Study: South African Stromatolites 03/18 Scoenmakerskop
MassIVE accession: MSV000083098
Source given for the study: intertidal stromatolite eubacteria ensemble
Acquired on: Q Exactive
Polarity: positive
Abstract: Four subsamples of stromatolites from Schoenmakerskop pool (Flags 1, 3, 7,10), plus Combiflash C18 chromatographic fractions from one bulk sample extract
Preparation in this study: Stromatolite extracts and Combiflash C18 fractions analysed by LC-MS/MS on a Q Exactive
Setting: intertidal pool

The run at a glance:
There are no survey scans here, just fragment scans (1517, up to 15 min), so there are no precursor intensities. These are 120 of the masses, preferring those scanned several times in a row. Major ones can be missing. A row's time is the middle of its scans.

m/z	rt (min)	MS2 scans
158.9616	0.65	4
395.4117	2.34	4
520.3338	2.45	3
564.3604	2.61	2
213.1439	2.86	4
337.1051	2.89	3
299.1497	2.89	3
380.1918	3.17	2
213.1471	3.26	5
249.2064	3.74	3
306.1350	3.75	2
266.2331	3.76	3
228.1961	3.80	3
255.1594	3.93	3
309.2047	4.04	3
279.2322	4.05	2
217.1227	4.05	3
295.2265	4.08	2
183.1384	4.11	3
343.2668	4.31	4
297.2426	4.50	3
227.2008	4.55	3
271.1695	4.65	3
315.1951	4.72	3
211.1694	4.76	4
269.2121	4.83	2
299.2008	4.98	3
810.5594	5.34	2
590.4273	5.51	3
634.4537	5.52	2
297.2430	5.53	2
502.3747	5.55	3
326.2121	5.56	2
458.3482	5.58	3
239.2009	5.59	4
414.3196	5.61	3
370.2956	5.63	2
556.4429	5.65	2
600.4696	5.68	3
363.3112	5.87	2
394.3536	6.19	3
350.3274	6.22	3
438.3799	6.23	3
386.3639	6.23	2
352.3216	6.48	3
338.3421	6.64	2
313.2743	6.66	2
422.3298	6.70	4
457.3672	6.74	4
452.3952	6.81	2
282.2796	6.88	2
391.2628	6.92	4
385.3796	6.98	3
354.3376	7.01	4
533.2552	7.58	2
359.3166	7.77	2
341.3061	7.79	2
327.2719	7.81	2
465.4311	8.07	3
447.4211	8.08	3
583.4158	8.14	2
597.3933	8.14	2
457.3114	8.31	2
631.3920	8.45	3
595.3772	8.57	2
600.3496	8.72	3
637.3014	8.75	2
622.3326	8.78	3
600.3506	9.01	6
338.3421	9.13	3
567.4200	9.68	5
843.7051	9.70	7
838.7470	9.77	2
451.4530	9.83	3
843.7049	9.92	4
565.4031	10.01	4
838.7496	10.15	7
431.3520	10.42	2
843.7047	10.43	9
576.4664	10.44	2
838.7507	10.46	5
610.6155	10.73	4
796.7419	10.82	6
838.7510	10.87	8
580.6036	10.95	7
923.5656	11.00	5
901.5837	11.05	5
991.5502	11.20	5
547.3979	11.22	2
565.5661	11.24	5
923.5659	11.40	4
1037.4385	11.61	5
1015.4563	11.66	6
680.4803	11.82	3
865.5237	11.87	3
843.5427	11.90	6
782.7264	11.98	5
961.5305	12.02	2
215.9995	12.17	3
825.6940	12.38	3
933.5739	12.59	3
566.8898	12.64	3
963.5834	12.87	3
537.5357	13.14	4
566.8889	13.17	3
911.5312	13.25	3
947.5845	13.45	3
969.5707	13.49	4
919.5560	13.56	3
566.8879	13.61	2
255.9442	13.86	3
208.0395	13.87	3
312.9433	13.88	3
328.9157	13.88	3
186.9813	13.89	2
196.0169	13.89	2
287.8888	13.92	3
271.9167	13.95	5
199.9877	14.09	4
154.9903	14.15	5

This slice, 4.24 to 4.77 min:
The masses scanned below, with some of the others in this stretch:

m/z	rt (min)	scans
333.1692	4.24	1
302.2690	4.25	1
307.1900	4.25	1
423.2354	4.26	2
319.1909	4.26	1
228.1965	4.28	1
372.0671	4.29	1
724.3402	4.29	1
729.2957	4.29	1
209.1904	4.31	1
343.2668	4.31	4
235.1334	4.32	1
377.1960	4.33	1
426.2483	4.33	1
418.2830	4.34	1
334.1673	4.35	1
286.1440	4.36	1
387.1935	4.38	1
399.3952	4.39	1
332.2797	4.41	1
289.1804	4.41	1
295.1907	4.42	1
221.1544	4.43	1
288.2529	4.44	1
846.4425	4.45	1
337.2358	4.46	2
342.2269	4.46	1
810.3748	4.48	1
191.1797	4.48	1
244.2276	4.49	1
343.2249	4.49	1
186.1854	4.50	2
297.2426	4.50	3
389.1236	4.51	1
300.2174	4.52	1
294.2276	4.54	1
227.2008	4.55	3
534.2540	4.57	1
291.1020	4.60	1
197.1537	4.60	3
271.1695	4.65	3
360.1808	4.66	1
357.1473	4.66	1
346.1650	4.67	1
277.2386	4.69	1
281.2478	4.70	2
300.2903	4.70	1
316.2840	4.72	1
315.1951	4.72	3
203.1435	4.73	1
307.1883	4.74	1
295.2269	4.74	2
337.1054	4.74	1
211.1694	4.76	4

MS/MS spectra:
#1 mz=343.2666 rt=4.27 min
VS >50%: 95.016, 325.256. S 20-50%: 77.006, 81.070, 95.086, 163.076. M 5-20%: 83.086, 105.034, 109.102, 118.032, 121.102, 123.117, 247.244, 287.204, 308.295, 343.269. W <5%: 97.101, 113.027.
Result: Tentative composition C20H39O2S+. Confidence 0.76.
Peak assignments: 343.269 = precursor; 325.256 = C20H37OS+ loss of H2O; 287.204 = C16H31O2S+ loss of C4H8; 123.117 = C9H15+; 121.102 = C9H13+; 109.102 = C8H13+; 97.101 = C7H13+; 95.086 = C7H11+; 95.016 = C2H7O2S+; 83.086 = C6H11+; 81.070 = C6H9+; 77.006 = C2H5OS+

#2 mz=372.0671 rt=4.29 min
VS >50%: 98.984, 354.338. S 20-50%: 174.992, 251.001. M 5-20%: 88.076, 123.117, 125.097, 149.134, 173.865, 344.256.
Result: Fragments with one fitting formula: 125.097 C8H13O+, 123.117 C9H15+, 88.076 C4H10NO+.

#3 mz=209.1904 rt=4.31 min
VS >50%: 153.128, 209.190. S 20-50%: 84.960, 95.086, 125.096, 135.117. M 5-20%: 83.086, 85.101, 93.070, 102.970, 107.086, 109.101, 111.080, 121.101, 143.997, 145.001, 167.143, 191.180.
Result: Composition C14H25O+; not identified further. Confidence 1.00.
Peak assignments: 209.190 = precursor; 191.180 = C14H23+ loss of H2O; 167.143 = C11H19O+ loss of C3H6; 153.128 = C10H17O+ loss of C4H8; 135.117 = C10H15+ loss of C4H10O; 125.096 = C8H13O+ loss of C6H12; 121.101 = C9H13+ loss of C5H12O; 111.080 = C7H11O+ loss of C7H14; 109.101 = C8H13+; 107.086 = C8H11+; 95.086 = C7H11+; 93.070 = C7H9+; 85.101 = C6H13+; 83.086 = C6H11+

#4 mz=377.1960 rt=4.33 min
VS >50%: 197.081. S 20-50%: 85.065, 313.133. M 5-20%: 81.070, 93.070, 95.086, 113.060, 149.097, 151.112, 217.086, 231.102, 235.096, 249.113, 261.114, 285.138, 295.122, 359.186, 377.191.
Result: Tentative composition C21H29O6+. Confidence 0.89.
Peak assignments: 359.186 = C21H27O5+ loss of H2O; 249.113 = C14H17O4+; 235.096 = C13H15O4+; 231.102 = C14H15O3+; 217.086 = C13H13O3+; 197.081 = C10H13O4+; 151.112 = C10H15O+; 149.097 = C10H13O+; 113.060 = C6H9O2+; 95.086 = C7H11+; 93.070 = C7H9+; 85.065 = C5H9O+; 81.070 = C6H9+

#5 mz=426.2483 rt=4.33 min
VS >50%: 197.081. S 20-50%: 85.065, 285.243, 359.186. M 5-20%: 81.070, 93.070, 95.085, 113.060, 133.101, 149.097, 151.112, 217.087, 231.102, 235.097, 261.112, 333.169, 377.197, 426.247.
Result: Fragments with one fitting formula: 151.112 C10H15O+, 149.097 C10H13O+, 133.101 C10H13+, 113.060 C6H9O2+, 95.085 C7H11+, 93.070 C7H9+, 85.065 C5H9O+, 81.070 C6H9+. Ranked ion formulas (unconfirmed): C22H36NO7+ 0.46.

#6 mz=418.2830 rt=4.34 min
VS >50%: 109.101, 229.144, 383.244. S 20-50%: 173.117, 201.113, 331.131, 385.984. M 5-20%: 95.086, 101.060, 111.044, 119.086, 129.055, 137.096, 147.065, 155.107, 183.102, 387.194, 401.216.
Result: Tentative composition C21H40NO7+. Confidence 0.56.
Peak assignments: 383.244 = C21H35O6+ loss of H2O + NH3; 229.144 = C12H21O4+; 201.113 = C10H17O4+; 183.102 = C10H15O3+; 173.117 = C9H17O3+; 155.107 = C9H15O2+; 147.065 = C6H11O4+; 137.096 = C9H13O+; 129.055 = C6H9O3+; 119.086 = C9H11+; 111.044 = C6H7O2+; 109.101 = C8H13+; 101.060 = C5H9O2+; 95.086 = C7H11+

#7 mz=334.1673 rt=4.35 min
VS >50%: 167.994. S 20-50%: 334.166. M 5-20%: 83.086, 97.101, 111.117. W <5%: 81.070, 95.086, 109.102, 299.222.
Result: Ion C19H28NS2+, likely [M+H]+ of C19H27NS2; structure open. Confidence 0.84. Class: Benzothiazoles.
Peak assignments: 334.166 = precursor; 167.994 = C7H6NS2+; 111.117 = C8H15+; 109.102 = C8H13+; 97.101 = C7H13+; 95.086 = C7H11+; 83.086 = C6H11+; 81.070 = C6H9+

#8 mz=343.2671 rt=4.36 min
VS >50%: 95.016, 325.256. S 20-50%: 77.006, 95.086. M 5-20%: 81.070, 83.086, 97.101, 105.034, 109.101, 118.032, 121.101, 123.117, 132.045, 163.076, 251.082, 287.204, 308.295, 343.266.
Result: Ion C20H39O2S+, likely [M+H]+ of C20H38O2S; structure open. Confidence 0.73.
Peak assignments: 343.266 = precursor; 325.256 = C20H37OS+ loss of H2O; 287.204 = C16H31O2S+ loss of C4H8; 123.117 = C9H15+; 121.101 = C9H13+; 109.101 = C8H13+; 97.101 = C7H13+; 95.086 = C7H11+; 95.016 = C2H7O2S+; 83.086 = C6H11+; 81.070 = C6H9+; 77.006 = C2H5OS+
Structure candidates for C20H38O2S [M+H]+, most likely first: 18% CCCCCC=CCC=CCCCCCCCCS(=O)CCO (in silico); 82% something else

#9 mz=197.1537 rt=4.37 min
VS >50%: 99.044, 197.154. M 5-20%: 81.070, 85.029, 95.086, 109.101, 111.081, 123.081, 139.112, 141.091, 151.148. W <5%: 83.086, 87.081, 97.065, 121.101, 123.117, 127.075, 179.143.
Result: Composition C12H21O2+; not identified further. Confidence 1.00.
Peak assignments: 197.154 = precursor; 179.143 = C12H19O+ loss of H2O; 151.148 = C11H19+ loss of CH2O2; 141.091 = C8H13O2+ loss of C4H8; 139.112 = C9H15O+ loss of C3H6O; 127.075 = C7H11O2+ loss of C5H10; 123.117 = C9H15+ loss of C3H6O2; 123.081 = C8H11O+ loss of C4H10O; 121.101 = C9H13+ loss of C3H8O2; 111.081 = C7H11O+ loss of C5H10O; 109.101 = C8H13+ loss of C4H8O2; 99.044 = C5H7O2+ loss of C7H14; 97.065 = C6H9O+; 95.086 = C7H11+; 87.081 = C5H11O+; 85.029 = C4H5O2+; 83.086 = C6H11+; 81.070 = C6H9+

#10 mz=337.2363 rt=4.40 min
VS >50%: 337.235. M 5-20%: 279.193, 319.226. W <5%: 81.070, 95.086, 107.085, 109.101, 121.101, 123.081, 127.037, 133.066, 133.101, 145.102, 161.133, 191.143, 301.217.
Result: Precursor loses H2O to 319.226. Fragments with one fitting formula: 161.133 C12H17+, 145.102 C11H13+, 133.101 C10H13+, 123.081 C8H11O+, 121.101 C9H13+, 109.101 C8H13+, 107.085 C8H11+, 95.086 C7H11+, 81.070 C6H9+.

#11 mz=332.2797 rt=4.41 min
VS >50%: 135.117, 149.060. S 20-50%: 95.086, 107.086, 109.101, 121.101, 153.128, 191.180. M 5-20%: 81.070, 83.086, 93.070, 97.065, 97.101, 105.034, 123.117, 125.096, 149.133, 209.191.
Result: Tentative composition C18H38NO4+. Confidence 0.59.
Peak assignments: 153.128 = C10H17O+; 149.133 = C11H17+; 135.117 = C10H15+; 125.096 = C8H13O+; 123.117 = C9H15+; 121.101 = C9H13+; 109.101 = C8H13+; 107.086 = C8H11+; 105.034 = C7H5O+; 97.101 = C7H13+; 97.065 = C6H9O+; 95.086 = C7H11+; 93.070 = C7H9+; 83.086 = C6H11+; 81.070 = C6H9+
Structure candidates for C18H34O4 [M+NH4]+, most likely first: 20% CC(C)CC(C)(C#CC(C)(CC(C)C)OCCO)OCCO; 80% something else

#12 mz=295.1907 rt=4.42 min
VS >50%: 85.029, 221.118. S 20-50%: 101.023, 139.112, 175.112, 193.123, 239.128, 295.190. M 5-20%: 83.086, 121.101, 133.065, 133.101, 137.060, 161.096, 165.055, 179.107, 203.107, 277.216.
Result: Composition C17H27O4+; not identified further. Confidence 0.99.
Peak assignments: 295.190 = precursor; 239.128 = C13H19O4+ loss of C4H8; 221.118 = C13H17O3+ loss of C4H10O; 193.123 = C12H17O2+; 179.107 = C11H15O2+; 175.112 = C12H15O+; 165.055 = C9H9O3+; 161.096 = C11H13O+; 139.112 = C9H15O+; 137.060 = C8H9O2+; 133.101 = C10H13+; 133.065 = C9H9O+; 121.101 = C9H13+; 101.023 = C4H5O3+; 85.029 = C4H5O2+; 83.086 = C6H11+

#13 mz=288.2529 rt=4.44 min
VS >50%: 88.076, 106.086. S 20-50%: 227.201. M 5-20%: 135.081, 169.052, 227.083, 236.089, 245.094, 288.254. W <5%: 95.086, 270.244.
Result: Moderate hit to Lauryl diethanolamide, CCCCCCCCCCCC(=O)N(CCO)CCO; C16H33NO3 as [M+H]+. The formula is firmer than the structure. Chain isomers are possible. Class: Fatty Acyls.
Peak assignments: 288.254 = precursor; 270.244 = C16H32NO2+ loss of H2O; 227.201 = C14H27O2+ loss of C2H7NO; 106.086 = C4H12NO2+; 95.086 = C7H11+; 88.076 = C4H10NO+

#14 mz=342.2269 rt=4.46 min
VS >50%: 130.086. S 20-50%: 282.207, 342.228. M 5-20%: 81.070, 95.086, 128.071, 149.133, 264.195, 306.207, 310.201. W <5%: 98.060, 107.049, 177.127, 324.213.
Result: Composition C18H32NO5+; not identified further. Confidence 0.99. Class: Carboxylic acids and derivatives.
Peak assignments: 342.228 = precursor; 310.201 = C17H28NO4+ loss of CH4O; 306.207 = C18H28NO3+ loss of 2 H2O; 282.207 = C16H28NO3+ loss of C2H4O2; 264.195 = C16H26NO2+ loss of C2H6O3; 177.127 = C12H17O+; 149.133 = C11H17+; 130.086 = C6H12NO2+; 128.071 = C6H10NO2+; 107.049 = C7H7O+; 98.060 = C5H8NO+; 95.086 = C7H11+; 81.070 = C6H9+

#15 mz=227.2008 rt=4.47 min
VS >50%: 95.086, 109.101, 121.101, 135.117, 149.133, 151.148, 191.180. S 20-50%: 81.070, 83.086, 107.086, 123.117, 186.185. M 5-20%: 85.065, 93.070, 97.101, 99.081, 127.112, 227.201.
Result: Composition C14H27O2+; not identified further. Confidence 1.00.
Peak assignments: 227.201 = precursor; 191.180 = C14H23+ loss of 2 H2O; 151.148 = C11H19+ loss of C3H8O2; 149.133 = C11H17+; 127.112 = C8H15O+; 123.117 = C9H15+; 121.101 = C9H13+; 109.101 = C8H13+; 107.086 = C8H11+; 99.081 = C6H11O+; 97.101 = C7H13+; 95.086 = C7H11+; 93.070 = C7H9+; 85.065 = C5H9O+; 83.086 = C6H11+; 81.070 = C6H9+

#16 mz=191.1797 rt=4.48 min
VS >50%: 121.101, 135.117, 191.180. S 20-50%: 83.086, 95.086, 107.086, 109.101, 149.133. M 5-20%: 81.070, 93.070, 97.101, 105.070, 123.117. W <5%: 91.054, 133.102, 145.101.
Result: Composition C14H23+; not identified further. Confidence 1.00.
Peak assignments: 191.180 = precursor; 149.133 = C11H17+ loss of C3H6; 135.117 = C10H15+ loss of C4H8; 133.102 = C10H13+ loss of C4H10; 123.117 = C9H15+ loss of C5H8; 121.101 = C9H13+ loss of C5H10; 109.101 = C8H13+ loss of C6H10; 107.086 = C8H11+ loss of C6H12; 105.070 = C8H9+ loss of C6H14; 97.101 = C7H13+ loss of C7H10; 95.086 = C7H11+ loss of C7H12; 93.070 = C7H9+ loss of C7H14; 91.054 = C7H7+; 83.086 = C6H11+; 81.070 = C6H9+

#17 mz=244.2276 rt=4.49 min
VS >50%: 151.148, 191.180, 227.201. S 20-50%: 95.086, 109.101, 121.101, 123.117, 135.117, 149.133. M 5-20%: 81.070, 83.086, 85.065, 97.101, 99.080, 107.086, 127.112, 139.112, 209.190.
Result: Composition C14H30NO2+; not identified further. Confidence 1.00.
Peak assignments: 227.201 = C14H27O2+ loss of NH3; 209.190 = C14H25O+ loss of H2O + NH3; 191.180 = C14H23+ loss of 2 H2O + NH3; 151.148 = C11H19+; 149.133 = C11H17+; 127.112 = C8H15O+; 123.117 = C9H15+; 121.101 = C9H13+; 109.101 = C8H13+; 107.086 = C8H11+; 99.080 = C6H11O+; 97.101 = C7H13+; 95.086 = C7H11+; 85.065 = C5H9O+; 83.086 = C6H11+; 81.070 = C6H9+

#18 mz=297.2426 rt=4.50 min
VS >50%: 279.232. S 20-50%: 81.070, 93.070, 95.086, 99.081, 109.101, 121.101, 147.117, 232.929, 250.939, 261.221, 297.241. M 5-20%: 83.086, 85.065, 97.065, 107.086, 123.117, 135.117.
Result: Composition C18H33O3+; not identified further. Confidence 1.00.
Peak assignments: 297.241 = precursor; 279.232 = C18H31O2+ loss of H2O; 261.221 = C18H29O+ loss of 2 H2O; 147.117 = C11H15+; 135.117 = C10H15+; 123.117 = C9H15+; 121.101 = C9H13+; 109.101 = C8H13+; 107.086 = C8H11+; 99.081 = C6H11O+; 97.065 = C6H9O+; 95.086 = C7H11+; 93.070 = C7H9+; 85.065 = C5H9O+; 83.086 = C6H11+; 81.070 = C6H9+

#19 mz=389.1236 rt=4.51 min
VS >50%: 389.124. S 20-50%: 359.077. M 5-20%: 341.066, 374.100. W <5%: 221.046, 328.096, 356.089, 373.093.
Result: Putatively 5-Demethylnobiletin (C20H20O8, [M+H]+): c1cc(-c2cc(=O)c3c(O)c(OC)c(OC)c(OC)c3o2)cc(OC)c1OC No standard was run, so an isomer is possible. Compound class: Flavonoids.
Peak assignments: 389.124 = precursor; 374.100 = C19H18O8+•; 373.093 = C19H17O8+ loss of CH4; 359.077 = C18H15O8+ loss of C2H6; 356.089 = C19H16O7+•; 341.066 = C18H13O7+

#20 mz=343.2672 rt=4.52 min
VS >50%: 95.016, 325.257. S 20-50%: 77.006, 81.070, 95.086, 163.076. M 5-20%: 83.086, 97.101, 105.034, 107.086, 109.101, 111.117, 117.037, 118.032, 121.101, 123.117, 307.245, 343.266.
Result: Tentative composition C20H39O2S+. Confidence 0.76.
Peak assignments: 343.266 = precursor; 325.257 = C20H37OS+ loss of H2O; 307.245 = C20H35S+ loss of 2 H2O; 123.117 = C9H15+; 121.101 = C9H13+; 117.037 = C5H9OS+; 111.117 = C8H15+; 109.101 = C8H13+; 107.086 = C8H11+; 97.101 = C7H13+; 95.086 = C7H11+; 95.016 = C2H7O2S+; 83.086 = C6H11+; 81.070 = C6H9+; 77.006 = C2H5OS+

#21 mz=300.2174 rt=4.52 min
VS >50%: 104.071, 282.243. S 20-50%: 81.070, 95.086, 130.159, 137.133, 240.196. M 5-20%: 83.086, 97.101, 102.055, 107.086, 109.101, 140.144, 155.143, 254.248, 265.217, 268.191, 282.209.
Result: Ion C16H30NO4+, likely [M+H]+ of C16H29NO4; structure open. Confidence 0.93. Class: Carboxylic acids and derivatives.
Peak assignments: 268.191 = C15H26NO3+ loss of CH4O; 240.196 = C14H26NO2+ loss of C2H4O2; 155.143 = C10H19O+; 140.144 = C9H18N+; 137.133 = C10H17+; 130.159 = C8H20N+; 109.101 = C8H13+; 107.086 = C8H11+; 104.071 = C4H10NO2+; 102.055 = C4H8NO2+; 97.101 = C7H13+; 95.086 = C7H11+; 83.086 = C6H11+; 81.070 = C6H9+
Structure candidates for C16H29NO4 [M+H]+, most likely first: 25% methyl 2-[[(E)-3-hydroxydodec-5-enoyl]amino]propanoate, CCCCCCC=CCC(O)CC(=O)NC(C)C(=O)OC; 75% something else

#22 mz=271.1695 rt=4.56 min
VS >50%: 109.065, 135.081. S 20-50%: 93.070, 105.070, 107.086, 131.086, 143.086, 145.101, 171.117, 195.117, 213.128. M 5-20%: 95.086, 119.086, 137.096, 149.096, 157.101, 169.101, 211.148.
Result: Composition C18H23O2+; not identified further. Confidence 0.99.
Peak assignments: 213.128 = C15H17O+ loss of C3H6O; 211.148 = C16H19+ loss of C2H4O2; 195.117 = C15H15+ loss of C3H8O2; 171.117 = C13H15+; 169.101 = C13H13+; 157.101 = C12H13+; 149.096 = C10H13O+; 145.101 = C11H13+; 143.086 = C11H11+; 137.096 = C9H13O+; 135.081 = C9H11O+; 131.086 = C10H11+; 119.086 = C9H11+; 109.065 = C7H9O+; 107.086 = C8H11+; 105.070 = C8H9+; 95.086 = C7H11+; 93.070 = C7H9+

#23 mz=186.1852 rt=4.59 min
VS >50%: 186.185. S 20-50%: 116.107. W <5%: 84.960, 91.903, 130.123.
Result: Ion C11H24NO+, likely [M+H]+ of C11H23NO; structure open. Confidence 0.97.
Peak assignments: 186.185 = precursor; 130.123 = C7H16NO+ loss of C4H8; 116.107 = C6H14NO+ loss of C5H10
Structure candidates for C11H23NO [M+H]+, most likely first: 20% CCC(C)CNC(=O)C(C)C(C)C (in silico); 5% 3-methyl-N-(2-methylbutyl)pentanamide, CCC(C)CNC(=O)CC(C)CC; 5% N-[(2S)-2-methylbutyl]hexanamide, CCCCCC(=O)NCC(C)CC; 3% N-pentylhexanamide, CCCCCNC(=O)CCCCC; 67% something else

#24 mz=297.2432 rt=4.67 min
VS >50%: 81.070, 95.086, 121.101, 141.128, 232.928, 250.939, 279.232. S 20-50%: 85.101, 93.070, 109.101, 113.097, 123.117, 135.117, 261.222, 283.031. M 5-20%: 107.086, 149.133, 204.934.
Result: Composition C18H33O3+; not identified further. Confidence 1.00.
Peak assignments: 279.232 = C18H31O2+ loss of H2O; 261.222 = C18H29O+ loss of 2 H2O; 149.133 = C11H17+; 141.128 = C9H17O+; 135.117 = C10H15+; 123.117 = C9H15+; 121.101 = C9H13+; 113.097 = C7H13O+; 109.101 = C8H13+; 107.086 = C8H11+; 95.086 = C7H11+; 93.070 = C7H9+; 85.101 = C6H13+; 81.070 = C6H9+

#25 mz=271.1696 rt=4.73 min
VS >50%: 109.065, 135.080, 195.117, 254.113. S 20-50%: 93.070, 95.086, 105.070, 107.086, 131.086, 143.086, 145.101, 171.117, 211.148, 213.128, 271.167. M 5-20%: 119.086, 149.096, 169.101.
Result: Composition C18H23O2+; not identified further. Confidence 0.99.
Peak assignments: 271.167 = precursor; 213.128 = C15H17O+ loss of C3H6O; 211.148 = C16H19+ loss of C2H4O2; 195.117 = C15H15+ loss of C3H8O2; 171.117 = C13H15+; 169.101 = C13H13+; 149.096 = C10H13O+; 145.101 = C11H13+; 143.086 = C11H11+; 135.080 = C9H11O+; 131.086 = C10H11+; 119.086 = C9H11+; 109.065 = C7H9O+; 107.086 = C8H11+; 105.070 = C8H9+; 95.086 = C7H11+; 93.070 = C7H9+

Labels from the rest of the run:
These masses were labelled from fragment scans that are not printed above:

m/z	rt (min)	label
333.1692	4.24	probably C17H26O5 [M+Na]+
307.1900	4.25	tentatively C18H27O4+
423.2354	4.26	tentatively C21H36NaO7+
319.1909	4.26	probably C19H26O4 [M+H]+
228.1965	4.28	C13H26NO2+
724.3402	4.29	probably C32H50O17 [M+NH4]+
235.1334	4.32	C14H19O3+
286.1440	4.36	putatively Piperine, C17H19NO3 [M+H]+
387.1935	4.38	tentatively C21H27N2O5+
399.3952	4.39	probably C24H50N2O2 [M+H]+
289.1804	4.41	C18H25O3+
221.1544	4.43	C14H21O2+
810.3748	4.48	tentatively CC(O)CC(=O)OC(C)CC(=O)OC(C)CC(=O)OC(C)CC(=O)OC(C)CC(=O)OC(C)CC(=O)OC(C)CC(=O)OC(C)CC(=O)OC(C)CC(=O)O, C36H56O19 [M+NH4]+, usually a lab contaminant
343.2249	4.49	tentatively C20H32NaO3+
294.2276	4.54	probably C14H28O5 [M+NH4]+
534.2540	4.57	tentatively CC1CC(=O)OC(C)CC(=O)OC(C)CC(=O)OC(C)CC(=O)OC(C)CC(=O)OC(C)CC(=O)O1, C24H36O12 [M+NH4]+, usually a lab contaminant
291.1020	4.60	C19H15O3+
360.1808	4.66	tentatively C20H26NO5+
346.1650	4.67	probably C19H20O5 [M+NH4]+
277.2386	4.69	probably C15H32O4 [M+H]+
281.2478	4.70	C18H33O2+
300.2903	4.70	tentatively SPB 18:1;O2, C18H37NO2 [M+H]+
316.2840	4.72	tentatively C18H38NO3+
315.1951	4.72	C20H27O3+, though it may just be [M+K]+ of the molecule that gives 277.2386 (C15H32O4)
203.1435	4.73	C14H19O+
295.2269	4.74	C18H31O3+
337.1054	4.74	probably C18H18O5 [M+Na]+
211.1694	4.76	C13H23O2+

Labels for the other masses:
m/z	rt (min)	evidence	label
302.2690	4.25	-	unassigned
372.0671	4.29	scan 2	unassigned
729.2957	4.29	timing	probably [M+Na]+ of the molecule that gives 724.3402 (C32H50O17)
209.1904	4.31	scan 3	C14H25O+
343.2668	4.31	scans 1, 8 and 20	probably C20H38O2S [M+H]+
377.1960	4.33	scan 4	tentatively C21H29O6+
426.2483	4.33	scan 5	unassigned
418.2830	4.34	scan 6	tentatively C21H40NO7+
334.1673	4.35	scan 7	probably C19H27NS2 [M+H]+
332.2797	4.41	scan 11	tentatively C18H38NO4+
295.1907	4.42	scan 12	C17H27O4+
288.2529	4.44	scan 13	tentatively Lauryl diethanolamide or an isomer, C16H33NO3 [M+H]+, usually a lab contaminant
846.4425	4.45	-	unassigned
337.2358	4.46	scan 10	unassigned
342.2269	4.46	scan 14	C18H32NO5+
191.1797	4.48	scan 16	C14H23+
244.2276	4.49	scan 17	C14H30NO2+
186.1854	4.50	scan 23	probably C11H23NO [M+H]+
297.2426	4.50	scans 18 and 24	C18H33O3+
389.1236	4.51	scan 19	putatively 5-Demethylnobiletin, C20H20O8 [M+H]+
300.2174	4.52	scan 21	probably C16H29NO4 [M+H]+
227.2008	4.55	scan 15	C14H27O2+
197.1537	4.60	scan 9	C12H21O2+
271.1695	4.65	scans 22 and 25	C18H23O2+
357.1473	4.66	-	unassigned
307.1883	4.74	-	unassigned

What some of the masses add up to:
- At 4.29 min, 2 masses probably come from one molecule, C32H50O17: 724.3402 [M+NH4]+ and 729.2957 [M+Na]+.